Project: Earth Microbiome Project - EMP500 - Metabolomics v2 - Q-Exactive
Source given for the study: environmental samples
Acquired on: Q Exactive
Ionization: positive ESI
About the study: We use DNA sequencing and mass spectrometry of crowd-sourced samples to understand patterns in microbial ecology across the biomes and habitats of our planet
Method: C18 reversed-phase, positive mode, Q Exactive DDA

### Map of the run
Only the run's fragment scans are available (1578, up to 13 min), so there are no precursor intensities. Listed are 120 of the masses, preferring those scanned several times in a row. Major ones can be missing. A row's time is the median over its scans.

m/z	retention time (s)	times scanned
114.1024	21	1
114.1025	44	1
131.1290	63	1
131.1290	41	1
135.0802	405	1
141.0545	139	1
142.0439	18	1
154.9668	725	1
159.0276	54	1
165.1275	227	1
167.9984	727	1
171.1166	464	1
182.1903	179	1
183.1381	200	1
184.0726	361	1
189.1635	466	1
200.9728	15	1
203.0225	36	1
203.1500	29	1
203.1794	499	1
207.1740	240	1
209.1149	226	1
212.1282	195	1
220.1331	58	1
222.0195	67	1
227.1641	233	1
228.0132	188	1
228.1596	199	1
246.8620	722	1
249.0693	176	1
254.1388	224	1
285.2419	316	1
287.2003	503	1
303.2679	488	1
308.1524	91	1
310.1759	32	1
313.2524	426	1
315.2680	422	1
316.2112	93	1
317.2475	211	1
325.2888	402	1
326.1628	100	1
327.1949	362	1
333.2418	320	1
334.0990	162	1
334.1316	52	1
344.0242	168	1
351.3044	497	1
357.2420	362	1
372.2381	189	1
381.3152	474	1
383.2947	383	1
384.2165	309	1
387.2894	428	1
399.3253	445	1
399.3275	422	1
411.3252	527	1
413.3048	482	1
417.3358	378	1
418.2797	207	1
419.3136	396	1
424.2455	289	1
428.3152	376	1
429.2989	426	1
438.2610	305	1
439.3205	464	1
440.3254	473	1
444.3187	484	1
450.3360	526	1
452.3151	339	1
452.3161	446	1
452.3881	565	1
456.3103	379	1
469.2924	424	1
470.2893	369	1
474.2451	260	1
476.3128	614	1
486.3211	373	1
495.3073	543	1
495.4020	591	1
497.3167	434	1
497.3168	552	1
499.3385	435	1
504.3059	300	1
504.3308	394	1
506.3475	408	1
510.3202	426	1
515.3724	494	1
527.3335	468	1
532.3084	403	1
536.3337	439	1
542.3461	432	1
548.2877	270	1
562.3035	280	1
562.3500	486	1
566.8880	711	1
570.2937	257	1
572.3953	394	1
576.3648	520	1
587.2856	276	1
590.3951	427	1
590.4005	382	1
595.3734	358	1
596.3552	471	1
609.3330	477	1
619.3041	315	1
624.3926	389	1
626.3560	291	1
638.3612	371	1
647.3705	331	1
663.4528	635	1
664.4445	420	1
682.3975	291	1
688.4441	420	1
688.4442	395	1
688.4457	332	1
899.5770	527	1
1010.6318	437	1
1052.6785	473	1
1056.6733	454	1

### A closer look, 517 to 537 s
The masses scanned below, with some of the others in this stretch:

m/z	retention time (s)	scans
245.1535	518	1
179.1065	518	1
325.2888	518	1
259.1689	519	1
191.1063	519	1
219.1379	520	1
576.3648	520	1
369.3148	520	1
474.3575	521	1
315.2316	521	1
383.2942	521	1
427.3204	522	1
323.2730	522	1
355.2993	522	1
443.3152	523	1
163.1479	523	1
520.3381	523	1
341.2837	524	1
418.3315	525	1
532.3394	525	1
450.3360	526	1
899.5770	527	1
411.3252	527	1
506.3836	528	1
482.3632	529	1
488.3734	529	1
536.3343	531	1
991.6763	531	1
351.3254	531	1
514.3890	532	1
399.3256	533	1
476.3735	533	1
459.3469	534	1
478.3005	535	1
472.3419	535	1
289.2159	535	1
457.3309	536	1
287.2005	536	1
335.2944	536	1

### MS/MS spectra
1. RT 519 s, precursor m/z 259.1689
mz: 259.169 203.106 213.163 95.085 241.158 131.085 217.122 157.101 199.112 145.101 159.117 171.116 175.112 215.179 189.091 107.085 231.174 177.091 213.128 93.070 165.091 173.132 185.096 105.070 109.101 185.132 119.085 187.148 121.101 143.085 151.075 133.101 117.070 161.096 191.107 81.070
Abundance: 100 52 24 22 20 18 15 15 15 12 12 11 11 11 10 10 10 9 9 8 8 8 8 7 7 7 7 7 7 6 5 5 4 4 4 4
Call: The ion is C17H23O2+. Estimated probability 1.00.
Peak assignments: m/z 259.169 C17H23O2+ (precursor); m/z 241.158 C17H21O+ (H2O lost); m/z 231.174 C16H23O+ (CO lost); m/z 217.122 C14H17O2+ (C3H6 lost); m/z 215.179 C16H23+ (CO2 lost); m/z 213.163 C16H21+ (CH2O2 lost); m/z 213.128 C15H17O+ (C2H6O lost); m/z 203.106 C13H15O2+ (C4H8 lost); m/z 199.112 C14H15O+ (C3H8O lost); m/z 191.107 C12H15O2+ (C5H8 lost); m/z 189.091 C12H13O2+ (C5H10 lost); m/z 187.148 C14H19+ (C3H4O2 lost); m/z 185.132 C14H17+ (C3H6O2 lost); m/z 185.096 C13H13O+ (C4H10O lost); m/z 177.091 C11H13O2+ (C6H10 lost); m/z 175.112 C12H15O+ (C5H8O lost); m/z 173.132 C13H17+ (C4H6O2 lost); m/z 171.116 C13H15+ (C4H8O2 lost); m/z 165.091 C10H13O2+ (C7H10 lost); m/z 161.096 C11H13O+ (C6H10O lost); m/z 159.117 C12H15+ (C5H8O2 lost); m/z 157.101 C12H13+ (C5H10O2 lost); m/z 151.075 C9H11O2+ (C8H12 lost); m/z 145.101 C11H13+ (C6H10O2 lost); m/z 143.085 C11H11+ (C6H12O2 lost); m/z 131.085 C10H11+ (C7H12O2 lost); m/z 119.085 C9H11+ (C8H12O2 lost); m/z 117.070 C9H9+ (C8H14O2 lost); m/z 109.101 C8H13+ (C9H10O2 lost); m/z 107.085 C8H11+ (C9H12O2 lost); m/z 105.070 C8H9+ (C9H14O2 lost); m/z 95.085 C7H11+ (C10H12O2 lost); m/z 93.070 C7H9+ (C10H14O2 lost); m/z 81.070 C6H9+ (C11H14O2 lost)

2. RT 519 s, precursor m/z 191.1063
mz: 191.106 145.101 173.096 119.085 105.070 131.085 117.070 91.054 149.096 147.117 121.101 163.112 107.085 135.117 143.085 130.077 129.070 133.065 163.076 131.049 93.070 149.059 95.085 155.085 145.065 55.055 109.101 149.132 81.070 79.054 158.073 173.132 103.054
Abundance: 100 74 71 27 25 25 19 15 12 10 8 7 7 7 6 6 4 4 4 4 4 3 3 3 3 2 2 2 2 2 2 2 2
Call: The ion is C12H15O2+. Estimated probability 1.00.
Peak assignments: m/z 191.106 C12H15O2+ (precursor); m/z 173.096 C12H13O+ (H2O lost); m/z 163.112 C11H15O+ (CO lost); m/z 163.076 C10H11O2+ (C2H4 lost); m/z 155.085 C12H11+ (2 H2O lost); m/z 149.096 C10H13O+ (C2H2O lost); m/z 149.059 C9H9O2+ (C3H6 lost); m/z 147.117 C11H15+ (CO2 lost); m/z 145.101 C11H13+ (CH2O2 lost); m/z 143.085 C11H11+ (CH4O2 lost); m/z 133.065 C9H9O+ (C3H6O lost); m/z 131.085 C10H11+ (C2H4O2 lost); m/z 131.049 C9H7O+ (C3H8O lost); m/z 129.070 C10H9+ (C2H6O2 lost); m/z 119.085 C9H11+ (C3H4O2 lost); m/z 117.070 C9H9+ (C3H6O2 lost); m/z 107.085 C8H11+ (C4H4O2 lost); m/z 105.070 C8H9+ (C4H6O2 lost); m/z 95.085 C7H11+ (C5H4O2 lost); m/z 93.070 C7H9+ (C5H6O2 lost); m/z 91.054 C7H7+ (C5H8O2 lost)

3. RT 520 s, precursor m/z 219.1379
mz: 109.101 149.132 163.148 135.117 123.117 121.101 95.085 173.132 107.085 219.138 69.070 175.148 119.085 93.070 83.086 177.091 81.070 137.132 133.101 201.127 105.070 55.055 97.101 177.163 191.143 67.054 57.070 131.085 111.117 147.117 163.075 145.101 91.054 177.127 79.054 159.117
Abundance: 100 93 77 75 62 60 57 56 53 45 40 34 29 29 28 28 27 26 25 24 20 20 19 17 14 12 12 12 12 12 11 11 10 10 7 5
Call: The ion is C14H19O2+. Estimated probability 1.00.
Peak assignments: m/z 219.138 C14H19O2+ (precursor); m/z 201.127 C14H17O+ (H2O lost); m/z 191.143 C13H19O+ (CO lost); m/z 177.127 C12H17O+ (C2H2O lost); m/z 177.091 C11H13O2+ (C3H6 lost); m/z 175.148 C13H19+ (CO2 lost); m/z 173.132 C13H17+ (CH2O2 lost); m/z 163.148 C12H19+ (C2O2 lost); m/z 163.075 C10H11O2+ (C4H8 lost); m/z 159.117 C12H15+ (C2H4O2 lost); m/z 149.132 C11H17+ (C3H2O2 lost); m/z 147.117 C11H15+ (C3H4O2 lost); m/z 145.101 C11H13+ (C3H6O2 lost); m/z 137.132 C10H17+ (C4H2O2 lost); m/z 131.085 C10H11+ (C4H8O2 lost); m/z 119.085 C9H11+ (C5H8O2 lost); m/z 111.117 C8H15+ (C6H4O2 lost); m/z 109.101 C8H13+ (C6H6O2 lost); m/z 107.085 C8H11+ (C6H8O2 lost); m/z 105.070 C8H9+ (C6H10O2 lost); m/z 97.101 C7H13+ (C7H6O2 lost); m/z 95.085 C7H11+ (C7H8O2 lost); m/z 93.070 C7H9+ (C7H10O2 lost); m/z 91.054 C7H7+ (C7H12O2 lost); m/z 83.086 C6H11+ (C8H8O2 lost); m/z 81.070 C6H9+ (C8H10O2 lost); m/z 79.054 C6H7+ (C8H12O2 lost); m/z 69.070 C5H9+ (C9H10O2 lost); m/z 67.054 C5H7+ (C9H12O2 lost); m/z 57.070 C4H9+ (C10H10O2 lost); m/z 55.055 C4H7+ (C10H12O2 lost)

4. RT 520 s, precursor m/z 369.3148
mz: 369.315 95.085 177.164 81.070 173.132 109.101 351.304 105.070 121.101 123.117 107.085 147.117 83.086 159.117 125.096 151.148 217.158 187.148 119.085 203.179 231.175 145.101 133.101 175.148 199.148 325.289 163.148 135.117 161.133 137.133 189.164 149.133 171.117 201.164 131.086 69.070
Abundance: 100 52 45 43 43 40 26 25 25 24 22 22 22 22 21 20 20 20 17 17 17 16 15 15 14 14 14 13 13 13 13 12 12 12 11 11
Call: The ion is C26H41O+. Estimated probability 0.99.
Peak assignments: m/z 369.315 C26H41O+ (precursor); m/z 351.304 C26H39+ (H2O lost); m/z 325.289 C24H37+ (C2H4O lost); m/z 231.175 C16H23O+ (C10H18 lost); m/z 217.158 C15H21O+ (C11H20 lost); m/z 203.179 C15H23+ (C11H18O lost); m/z 201.164 C15H21+ (C11H20O lost); m/z 199.148 C15H19+ (C11H22O lost); m/z 189.164 C14H21+ (C12H20O lost); m/z 187.148 C14H19+ (C12H22O lost); m/z 177.164 C13H21+ (C13H20O lost); m/z 175.148 C13H19+ (C13H22O lost); m/z 173.132 C13H17+ (C13H24O lost); m/z 171.117 C13H15+ (C13H26O lost); m/z 163.148 C12H19+; m/z 161.133 C12H17+; m/z 159.117 C12H15+; m/z 151.148 C11H19+; m/z 149.133 C11H17+; m/z 147.117 C11H15+; m/z 145.101 C11H13+; m/z 137.133 C10H17+; m/z 131.086 C10H11+; m/z 125.096 C8H13O+; m/z 119.085 C9H11+; m/z 109.101 C8H13+; m/z 107.085 C8H11+; m/z 105.070 C8H9+; m/z 95.085 C7H11+; m/z 83.086 C6H11+; m/z 81.070 C6H9+; m/z 69.070 C5H9+

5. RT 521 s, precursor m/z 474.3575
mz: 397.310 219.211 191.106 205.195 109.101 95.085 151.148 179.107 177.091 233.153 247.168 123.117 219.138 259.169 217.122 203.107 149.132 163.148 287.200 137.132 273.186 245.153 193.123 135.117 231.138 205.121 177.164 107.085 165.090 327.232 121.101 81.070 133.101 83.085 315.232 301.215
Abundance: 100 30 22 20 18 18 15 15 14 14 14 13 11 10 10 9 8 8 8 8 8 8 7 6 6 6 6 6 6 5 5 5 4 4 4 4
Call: The ion is C29H48NO4+. Estimated probability 1.00. Class: Prenol lipids.
Peak assignments: m/z 397.310 C27H41O2+ (C2H7NO2 lost); m/z 327.232 C22H31O2+ (C7H17NO2 lost); m/z 287.200 C19H27O2+ (C10H21NO2 lost); m/z 259.169 C17H23O2+; m/z 247.168 C16H23O2+; m/z 245.153 C16H21O2+; m/z 233.153 C15H21O2+; m/z 231.138 C15H19O2+; m/z 219.211 C16H27+; m/z 219.138 C14H19O2+; m/z 217.122 C14H17O2+; m/z 205.195 C15H25+; m/z 205.121 C13H17O2+; m/z 203.107 C13H15O2+; m/z 193.123 C12H17O2+; m/z 191.106 C12H15O2+; m/z 179.107 C11H15O2+; m/z 177.164 C13H21+; m/z 177.091 C11H13O2+; m/z 165.090 C10H13O2+; m/z 163.148 C12H19+; m/z 151.148 C11H19+; m/z 149.132 C11H17+; m/z 137.132 C10H17+; m/z 109.101 C8H13+; m/z 107.085 C8H11+; m/z 95.085 C7H11+; m/z 83.085 C6H11+; m/z 81.070 C6H9+

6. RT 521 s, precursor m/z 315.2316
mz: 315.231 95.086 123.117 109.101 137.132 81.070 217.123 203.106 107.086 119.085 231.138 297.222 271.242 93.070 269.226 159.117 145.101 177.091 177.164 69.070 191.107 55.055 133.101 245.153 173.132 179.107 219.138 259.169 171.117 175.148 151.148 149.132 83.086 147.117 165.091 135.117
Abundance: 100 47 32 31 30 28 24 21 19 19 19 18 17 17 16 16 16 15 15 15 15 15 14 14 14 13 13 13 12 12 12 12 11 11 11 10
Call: The ion is C21H31O2+. Estimated probability 1.00.
Peak assignments: m/z 315.231 C21H31O2+ (precursor); m/z 297.222 C21H29O+ (H2O lost); m/z 271.242 C20H31+ (CO2 lost); m/z 269.226 C20H29+ (CH2O2 lost); m/z 259.169 C17H23O2+ (C4H8 lost); m/z 245.153 C16H21O2+ (C5H10 lost); m/z 231.138 C15H19O2+ (C6H12 lost); m/z 219.138 C14H19O2+ (C7H12 lost); m/z 217.123 C14H17O2+ (C7H14 lost); m/z 203.106 C13H15O2+ (C8H16 lost); m/z 191.107 C12H15O2+ (C9H16 lost); m/z 179.107 C11H15O2+ (C10H16 lost); m/z 177.164 C13H21+ (C8H10O2 lost); m/z 177.091 C11H13O2+ (C10H18 lost); m/z 175.148 C13H19+ (C8H12O2 lost); m/z 173.132 C13H17+ (C8H14O2 lost); m/z 171.117 C13H15+ (C8H16O2 lost); m/z 165.091 C10H13O2+ (C11H18 lost); m/z 159.117 C12H15+ (C9H16O2 lost); m/z 151.148 C11H19+ (C10H12O2 lost); m/z 149.132 C11H17+ (C10H14O2 lost); m/z 147.117 C11H15+ (C10H16O2 lost); m/z 145.101 C11H13+ (C10H18O2 lost); m/z 137.132 C10H17+ (C11H14O2 lost); m/z 119.085 C9H11+ (C12H20O2 lost); m/z 109.101 C8H13+; m/z 107.086 C8H11+; m/z 95.086 C7H11+; m/z 93.070 C7H9+; m/z 83.086 C6H11+; m/z 81.070 C6H9+; m/z 69.070 C5H9+; m/z 55.055 C4H7+

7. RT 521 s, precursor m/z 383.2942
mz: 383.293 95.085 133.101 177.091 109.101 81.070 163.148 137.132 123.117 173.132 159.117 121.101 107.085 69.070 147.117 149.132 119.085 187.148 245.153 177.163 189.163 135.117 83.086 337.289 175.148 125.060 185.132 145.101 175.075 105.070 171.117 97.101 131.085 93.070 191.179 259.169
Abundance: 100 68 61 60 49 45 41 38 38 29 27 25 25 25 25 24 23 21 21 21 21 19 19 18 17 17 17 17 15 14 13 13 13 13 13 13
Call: The ion is C26H39O2+. Estimated probability 1.00.
Peak assignments: m/z 383.293 C26H39O2+ (precursor); m/z 337.289 C25H37+ (CH2O2 lost); m/z 259.169 C17H23O2+ (C9H16 lost); m/z 245.153 C16H21O2+ (C10H18 lost); m/z 191.179 C14H23+ (C12H16O2 lost); m/z 189.163 C14H21+ (C12H18O2 lost); m/z 187.148 C14H19+ (C12H20O2 lost); m/z 185.132 C14H17+ (C12H22O2 lost); m/z 177.163 C13H21+; m/z 177.091 C11H13O2+; m/z 175.148 C13H19+; m/z 175.075 C11H11O2+; m/z 173.132 C13H17+; m/z 171.117 C13H15+; m/z 163.148 C12H19+; m/z 159.117 C12H15+; m/z 149.132 C11H17+; m/z 147.117 C11H15+; m/z 145.101 C11H13+; m/z 137.132 C10H17+; m/z 131.085 C10H11+; m/z 125.060 C7H9O2+; m/z 119.085 C9H11+; m/z 109.101 C8H13+; m/z 107.085 C8H11+; m/z 105.070 C8H9+; m/z 97.101 C7H13+; m/z 95.085 C7H11+; m/z 93.070 C7H9+; m/z 83.086 C6H11+; m/z 81.070 C6H9+; m/z 69.070 C5H9+

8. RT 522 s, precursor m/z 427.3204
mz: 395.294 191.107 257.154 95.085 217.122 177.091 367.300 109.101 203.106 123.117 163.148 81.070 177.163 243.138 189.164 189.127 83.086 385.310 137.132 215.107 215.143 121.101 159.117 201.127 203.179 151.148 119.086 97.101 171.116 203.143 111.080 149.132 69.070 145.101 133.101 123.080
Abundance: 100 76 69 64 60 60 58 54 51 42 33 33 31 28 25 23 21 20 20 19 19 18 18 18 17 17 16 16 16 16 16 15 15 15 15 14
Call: The ion is C28H43O3+. Estimated probability 0.98.
Peak assignments: m/z 395.294 C27H39O2+ (CH4O lost); m/z 385.310 C26H41O2+ (C2H2O lost); m/z 367.300 C26H39O+ (C2H4O2 lost); m/z 257.154 C17H21O2+ (C11H22O lost); m/z 243.138 C16H19O2+ (C12H24O lost); m/z 217.122 C14H17O2+; m/z 215.143 C15H19O+; m/z 215.107 C14H15O2+; m/z 203.179 C15H23+; m/z 203.143 C14H19O+; m/z 203.106 C13H15O2+; m/z 201.127 C14H17O+; m/z 191.107 C12H15O2+; m/z 189.164 C14H21+; m/z 189.127 C13H17O+; m/z 177.163 C13H21+; m/z 177.091 C11H13O2+; m/z 171.116 C13H15+; m/z 163.148 C12H19+; m/z 159.117 C12H15+; m/z 151.148 C11H19+; m/z 149.132 C11H17+; m/z 145.101 C11H13+; m/z 137.132 C10H17+; m/z 123.080 C8H11O+; m/z 119.086 C9H11+; m/z 111.080 C7H11O+; m/z 109.101 C8H13+; m/z 97.101 C7H13+; m/z 95.085 C7H11+; m/z 83.086 C6H11+; m/z 81.070 C6H9+; m/z 69.070 C5H9+

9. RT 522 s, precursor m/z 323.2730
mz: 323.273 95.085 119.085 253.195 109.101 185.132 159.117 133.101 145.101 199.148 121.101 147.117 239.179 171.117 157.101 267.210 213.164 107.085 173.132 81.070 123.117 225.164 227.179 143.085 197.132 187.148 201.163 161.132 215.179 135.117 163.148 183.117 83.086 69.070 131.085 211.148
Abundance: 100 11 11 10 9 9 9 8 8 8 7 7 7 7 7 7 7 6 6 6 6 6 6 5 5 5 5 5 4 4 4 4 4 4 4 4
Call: The ion is C24H35+. Estimated probability 0.93.
Peak assignments: m/z 323.273 C24H35+ (precursor); m/z 267.210 C20H27+ (C4H8 lost); m/z 253.195 C19H25+ (C5H10 lost); m/z 239.179 C18H23+ (C6H12 lost); m/z 227.179 C17H23+ (C7H12 lost); m/z 225.164 C17H21+ (C7H14 lost); m/z 215.179 C16H23+ (C8H12 lost); m/z 213.164 C16H21+ (C8H14 lost); m/z 211.148 C16H19+ (C8H16 lost); m/z 201.163 C15H21+ (C9H14 lost); m/z 199.148 C15H19+ (C9H16 lost); m/z 197.132 C15H17+ (C9H18 lost); m/z 187.148 C14H19+ (C10H16 lost); m/z 185.132 C14H17+ (C10H18 lost); m/z 183.117 C14H15+ (C10H20 lost); m/z 173.132 C13H17+ (C11H18 lost); m/z 171.117 C13H15+ (C11H20 lost); m/z 163.148 C12H19+ (C12H16 lost); m/z 161.132 C12H17+ (C12H18 lost); m/z 159.117 C12H15+ (C12H20 lost); m/z 157.101 C12H13+ (C12H22 lost); m/z 147.117 C11H15+ (C13H20 lost); m/z 145.101 C11H13+ (C13H22 lost); m/z 143.085 C11H11+ (C13H24 lost); m/z 131.085 C10H11+ (C14H24 lost); m/z 119.085 C9H11+; m/z 109.101 C8H13+; m/z 107.085 C8H11+; m/z 95.085 C7H11+; m/z 83.086 C6H11+; m/z 81.070 C6H9+; m/z 69.070 C5H9+

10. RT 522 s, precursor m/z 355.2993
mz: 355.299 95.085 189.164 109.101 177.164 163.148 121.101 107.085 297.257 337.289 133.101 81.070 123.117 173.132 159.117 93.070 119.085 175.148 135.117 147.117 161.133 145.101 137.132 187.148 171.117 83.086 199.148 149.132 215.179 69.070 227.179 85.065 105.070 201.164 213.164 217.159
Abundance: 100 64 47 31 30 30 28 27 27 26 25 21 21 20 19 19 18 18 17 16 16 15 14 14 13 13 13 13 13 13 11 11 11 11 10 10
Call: The ion is C25H39O+. Estimated probability 1.00.
Peak assignments: m/z 355.299 C25H39O+ (precursor); m/z 337.289 C25H37+ (H2O lost); m/z 297.257 C22H33+ (C3H6O lost); m/z 227.179 C17H23+ (C8H16O lost); m/z 217.159 C15H21O+ (C10H18 lost); m/z 215.179 C16H23+ (C9H16O lost); m/z 213.164 C16H21+ (C9H18O lost); m/z 201.164 C15H21+ (C10H18O lost); m/z 199.148 C15H19+ (C10H20O lost); m/z 189.164 C14H21+ (C11H18O lost); m/z 187.148 C14H19+ (C11H20O lost); m/z 177.164 C13H21+ (C12H18O lost); m/z 175.148 C13H19+ (C12H20O lost); m/z 173.132 C13H17+ (C12H22O lost); m/z 171.117 C13H15+ (C12H24O lost); m/z 163.148 C12H19+ (C13H20O lost); m/z 161.133 C12H17+ (C13H22O lost); m/z 159.117 C12H15+ (C13H24O lost); m/z 149.132 C11H17+; m/z 147.117 C11H15+; m/z 145.101 C11H13+; m/z 137.132 C10H17+; m/z 119.085 C9H11+; m/z 109.101 C8H13+; m/z 107.085 C8H11+; m/z 105.070 C8H9+; m/z 95.085 C7H11+; m/z 93.070 C7H9+; m/z 85.065 C5H9O+; m/z 83.086 C6H11+; m/z 81.070 C6H9+; m/z 69.070 C5H9+

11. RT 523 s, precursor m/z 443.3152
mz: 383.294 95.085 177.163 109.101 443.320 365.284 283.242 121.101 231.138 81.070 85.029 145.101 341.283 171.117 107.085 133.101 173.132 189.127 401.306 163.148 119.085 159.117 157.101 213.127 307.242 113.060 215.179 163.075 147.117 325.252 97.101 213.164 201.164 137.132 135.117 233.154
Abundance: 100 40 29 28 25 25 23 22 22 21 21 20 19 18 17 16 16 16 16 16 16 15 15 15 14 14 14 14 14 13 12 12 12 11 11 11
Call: The ion is C28H43O4+. Estimated probability 0.99.
Peak assignments: m/z 443.320 C28H43O4+ (precursor); m/z 401.306 C26H41O3+ (C2H2O lost); m/z 383.294 C26H39O2+ (C2H4O2 lost); m/z 365.284 C26H37O+ (C2H6O3 lost); m/z 341.283 C24H37O+ (C4H6O3 lost); m/z 325.252 C23H33O+ (C5H10O3 lost); m/z 307.242 C23H31+ (C5H12O4 lost); m/z 283.242 C21H31+ (C7H12O4 lost); m/z 233.154 C15H21O2+; m/z 231.138 C15H19O2+; m/z 215.179 C16H23+; m/z 213.164 C16H21+; m/z 213.127 C15H17O+; m/z 201.164 C15H21+; m/z 189.127 C13H17O+; m/z 177.163 C13H21+; m/z 173.132 C13H17+; m/z 171.117 C13H15+; m/z 163.148 C12H19+; m/z 163.075 C10H11O2+; m/z 159.117 C12H15+; m/z 157.101 C12H13+; m/z 147.117 C11H15+; m/z 145.101 C11H13+; m/z 137.132 C10H17+; m/z 119.085 C9H11+; m/z 113.060 C6H9O2+; m/z 109.101 C8H13+; m/z 107.085 C8H11+; m/z 97.101 C7H13+; m/z 95.085 C7H11+; m/z 85.029 C4H5O2+; m/z 81.070 C6H9+

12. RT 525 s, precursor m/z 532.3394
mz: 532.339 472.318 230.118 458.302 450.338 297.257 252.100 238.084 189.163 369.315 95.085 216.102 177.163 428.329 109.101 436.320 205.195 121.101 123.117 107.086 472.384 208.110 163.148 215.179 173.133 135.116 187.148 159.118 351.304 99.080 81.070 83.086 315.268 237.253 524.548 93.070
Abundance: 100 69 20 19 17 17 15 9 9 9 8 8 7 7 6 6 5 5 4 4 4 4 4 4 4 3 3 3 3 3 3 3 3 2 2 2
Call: Losses from the precursor: C2H4O2 to 472.318. By mass alone: 173.133 C13H17+, 163.148 C12H19+, 109.101 C8H13+, 107.086 C8H11+, 95.085 C7H11+.

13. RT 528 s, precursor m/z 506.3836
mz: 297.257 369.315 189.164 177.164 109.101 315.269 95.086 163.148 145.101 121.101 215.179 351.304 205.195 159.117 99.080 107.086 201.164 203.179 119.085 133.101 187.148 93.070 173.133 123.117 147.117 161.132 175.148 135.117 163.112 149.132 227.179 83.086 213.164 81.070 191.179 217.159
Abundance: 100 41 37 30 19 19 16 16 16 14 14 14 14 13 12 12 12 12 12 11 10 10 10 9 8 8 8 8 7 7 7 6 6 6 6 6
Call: The ion is C30H52NO5+. Estimated probability 0.99.
Peak assignments: m/z 369.315 C26H41O+ (C4H11NO4 lost); m/z 315.269 C22H35O+ (C8H17NO4 lost); m/z 297.257 C22H33+; m/z 227.179 C17H23+; m/z 217.159 C15H21O+; m/z 215.179 C16H23+; m/z 213.164 C16H21+; m/z 205.195 C15H25+; m/z 203.179 C15H23+; m/z 201.164 C15H21+; m/z 191.179 C14H23+; m/z 189.164 C14H21+; m/z 187.148 C14H19+; m/z 177.164 C13H21+; m/z 175.148 C13H19+; m/z 173.133 C13H17+; m/z 163.148 C12H19+; m/z 163.112 C11H15O+; m/z 161.132 C12H17+; m/z 159.117 C12H15+; m/z 149.132 C11H17+; m/z 147.117 C11H15+; m/z 145.101 C11H13+; m/z 119.085 C9H11+; m/z 109.101 C8H13+; m/z 107.086 C8H11+; m/z 99.080 C6H11O+; m/z 95.086 C7H11+; m/z 93.070 C7H9+; m/z 83.086 C6H11+; m/z 81.070 C6H9+

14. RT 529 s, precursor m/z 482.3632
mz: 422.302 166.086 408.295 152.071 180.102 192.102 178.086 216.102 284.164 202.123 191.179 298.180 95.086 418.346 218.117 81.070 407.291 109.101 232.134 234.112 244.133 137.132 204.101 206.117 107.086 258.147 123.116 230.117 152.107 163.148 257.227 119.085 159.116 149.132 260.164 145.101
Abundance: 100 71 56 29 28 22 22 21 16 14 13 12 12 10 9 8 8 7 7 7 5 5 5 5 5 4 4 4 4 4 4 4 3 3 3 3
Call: By mass alone: 152.071 C8H10NO2+, 137.132 C10H17+, 109.101 C8H13+, 95.086 C7H11+, 81.070 C6H9+.

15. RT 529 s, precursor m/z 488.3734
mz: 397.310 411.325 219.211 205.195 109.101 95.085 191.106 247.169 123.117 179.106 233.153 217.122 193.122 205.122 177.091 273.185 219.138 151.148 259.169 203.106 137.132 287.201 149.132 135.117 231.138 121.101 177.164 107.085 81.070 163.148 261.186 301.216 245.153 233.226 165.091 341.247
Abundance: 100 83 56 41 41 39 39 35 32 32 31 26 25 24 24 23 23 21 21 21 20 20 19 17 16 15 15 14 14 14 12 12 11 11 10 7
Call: The ion is C30H50NO4+. Estimated probability 1.00.
Peak assignments: m/z 411.325 C28H43O2+ (C2H7NO2 lost); m/z 397.310 C27H41O2+ (C3H9NO2 lost); m/z 341.247 C23H33O2+ (C7H17NO2 lost); m/z 301.216 C20H29O2+ (C10H21NO2 lost); m/z 287.201 C19H27O2+; m/z 273.185 C18H25O2+; m/z 261.186 C17H25O2+; m/z 259.169 C17H23O2+; m/z 247.169 C16H23O2+; m/z 245.153 C16H21O2+; m/z 233.226 C17H29+; m/z 233.153 C15H21O2+; m/z 231.138 C15H19O2+; m/z 219.211 C16H27+; m/z 219.138 C14H19O2+; m/z 217.122 C14H17O2+; m/z 205.195 C15H25+; m/z 205.122 C13H17O2+; m/z 203.106 C13H15O2+; m/z 193.122 C12H17O2+; m/z 191.106 C12H15O2+; m/z 179.106 C11H15O2+; m/z 177.164 C13H21+; m/z 177.091 C11H13O2+; m/z 165.091 C10H13O2+; m/z 163.148 C12H19+; m/z 151.148 C11H19+; m/z 149.132 C11H17+; m/z 137.132 C10H17+; m/z 109.101 C8H13+; m/z 107.085 C8H11+; m/z 95.085 C7H11+; m/z 81.070 C6H9+

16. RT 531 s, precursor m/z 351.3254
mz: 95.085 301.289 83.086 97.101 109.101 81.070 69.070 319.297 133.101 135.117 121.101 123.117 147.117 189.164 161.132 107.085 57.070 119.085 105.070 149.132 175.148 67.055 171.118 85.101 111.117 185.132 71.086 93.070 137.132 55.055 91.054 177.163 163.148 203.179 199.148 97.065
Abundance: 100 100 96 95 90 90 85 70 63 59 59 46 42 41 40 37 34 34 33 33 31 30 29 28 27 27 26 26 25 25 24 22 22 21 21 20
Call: The ion is C23H43O2+. Estimated probability 0.98.
Peak assignments: m/z 301.289 C22H37+; m/z 189.164 C14H21+; m/z 177.163 C13H21+ (C10H22O2 lost); m/z 175.148 C13H19+; m/z 163.148 C12H19+ (C11H24O2 lost); m/z 161.132 C12H17+; m/z 149.132 C11H17+; m/z 147.117 C11H15+; m/z 137.132 C10H17+; m/z 119.085 C9H11+; m/z 111.117 C8H15+; m/z 109.101 C8H13+; m/z 107.085 C8H11+; m/z 105.070 C8H9+; m/z 97.101 C7H13+; m/z 97.065 C6H9O+; m/z 95.085 C7H11+; m/z 93.070 C7H9+; m/z 91.054 C7H7+; m/z 85.101 C6H13+; m/z 83.086 C6H11+; m/z 81.070 C6H9+; m/z 71.086 C5H11+; m/z 69.070 C5H9+; m/z 67.055 C5H7+; m/z 57.070 C4H9+; m/z 55.055 C4H7+

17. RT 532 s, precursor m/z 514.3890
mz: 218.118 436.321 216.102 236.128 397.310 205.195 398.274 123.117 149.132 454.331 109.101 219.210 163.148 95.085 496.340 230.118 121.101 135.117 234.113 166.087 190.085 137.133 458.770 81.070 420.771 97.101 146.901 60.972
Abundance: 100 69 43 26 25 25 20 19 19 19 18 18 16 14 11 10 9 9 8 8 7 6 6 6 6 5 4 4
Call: The ion is C32H52NO4+. Estimated probability 0.94.
Peak assignments: m/z 454.331 C29H44NO3+ (C3H8O lost); m/z 436.321 C29H42NO2+; m/z 397.310 C27H41O2+ (C5H11NO2 lost); m/z 236.128 C13H18NO3+; m/z 230.118 C14H16NO2+; m/z 219.210 C16H27+; m/z 218.118 C13H16NO2+; m/z 216.102 C13H14NO2+; m/z 205.195 C15H25+; m/z 190.085 C11H12NO2+; m/z 166.087 C9H12NO2+; m/z 163.148 C12H19+; m/z 149.132 C11H17+; m/z 137.133 C10H17+; m/z 109.101 C8H13+; m/z 97.101 C7H13+; m/z 95.085 C7H11+; m/z 81.070 C6H9+

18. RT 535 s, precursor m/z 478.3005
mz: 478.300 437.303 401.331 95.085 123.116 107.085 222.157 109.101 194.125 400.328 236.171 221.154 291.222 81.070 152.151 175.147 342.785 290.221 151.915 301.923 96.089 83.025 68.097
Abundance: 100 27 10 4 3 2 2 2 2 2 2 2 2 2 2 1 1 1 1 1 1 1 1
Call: By mass alone: 109.101 C8H13+, 107.085 C8H11+, 95.085 C7H11+, 81.070 C6H9+.

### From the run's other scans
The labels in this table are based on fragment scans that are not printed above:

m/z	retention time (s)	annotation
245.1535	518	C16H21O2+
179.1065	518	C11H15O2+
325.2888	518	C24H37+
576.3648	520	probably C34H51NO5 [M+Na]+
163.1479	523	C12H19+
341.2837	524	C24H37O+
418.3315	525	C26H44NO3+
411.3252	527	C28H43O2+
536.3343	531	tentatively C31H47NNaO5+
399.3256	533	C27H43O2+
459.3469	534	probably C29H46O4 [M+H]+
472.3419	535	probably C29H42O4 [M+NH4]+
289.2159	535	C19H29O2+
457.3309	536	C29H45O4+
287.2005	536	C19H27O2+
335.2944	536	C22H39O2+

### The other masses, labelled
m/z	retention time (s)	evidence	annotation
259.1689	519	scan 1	C17H23O2+
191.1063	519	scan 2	C12H15O2+
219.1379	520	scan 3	C14H19O2+
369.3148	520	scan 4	C26H41O+
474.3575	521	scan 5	C29H48NO4+
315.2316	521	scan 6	C21H31O2+
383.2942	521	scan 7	C26H39O2+
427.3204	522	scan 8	C28H43O3+
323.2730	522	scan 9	C24H35+
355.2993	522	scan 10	C25H39O+
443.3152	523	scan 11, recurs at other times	C28H43O4+ (perhaps background, or a peak's tail)
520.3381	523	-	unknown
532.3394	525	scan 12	unknown
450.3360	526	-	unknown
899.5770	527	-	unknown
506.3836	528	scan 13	C30H52NO5+
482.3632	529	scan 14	unknown
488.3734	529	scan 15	C30H50NO4+
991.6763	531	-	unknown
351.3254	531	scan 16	C23H43O2+
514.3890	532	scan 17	C32H52NO4+
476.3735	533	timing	probably [M+NH4]+ of the molecule that gives 459.3469 (C29H46O4)
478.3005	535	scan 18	unknown

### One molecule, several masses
- At 534 s, 2 masses probably come from one molecule, C29H46O4: 459.3469 [M+H]+ and 476.3735 [M+NH4]+.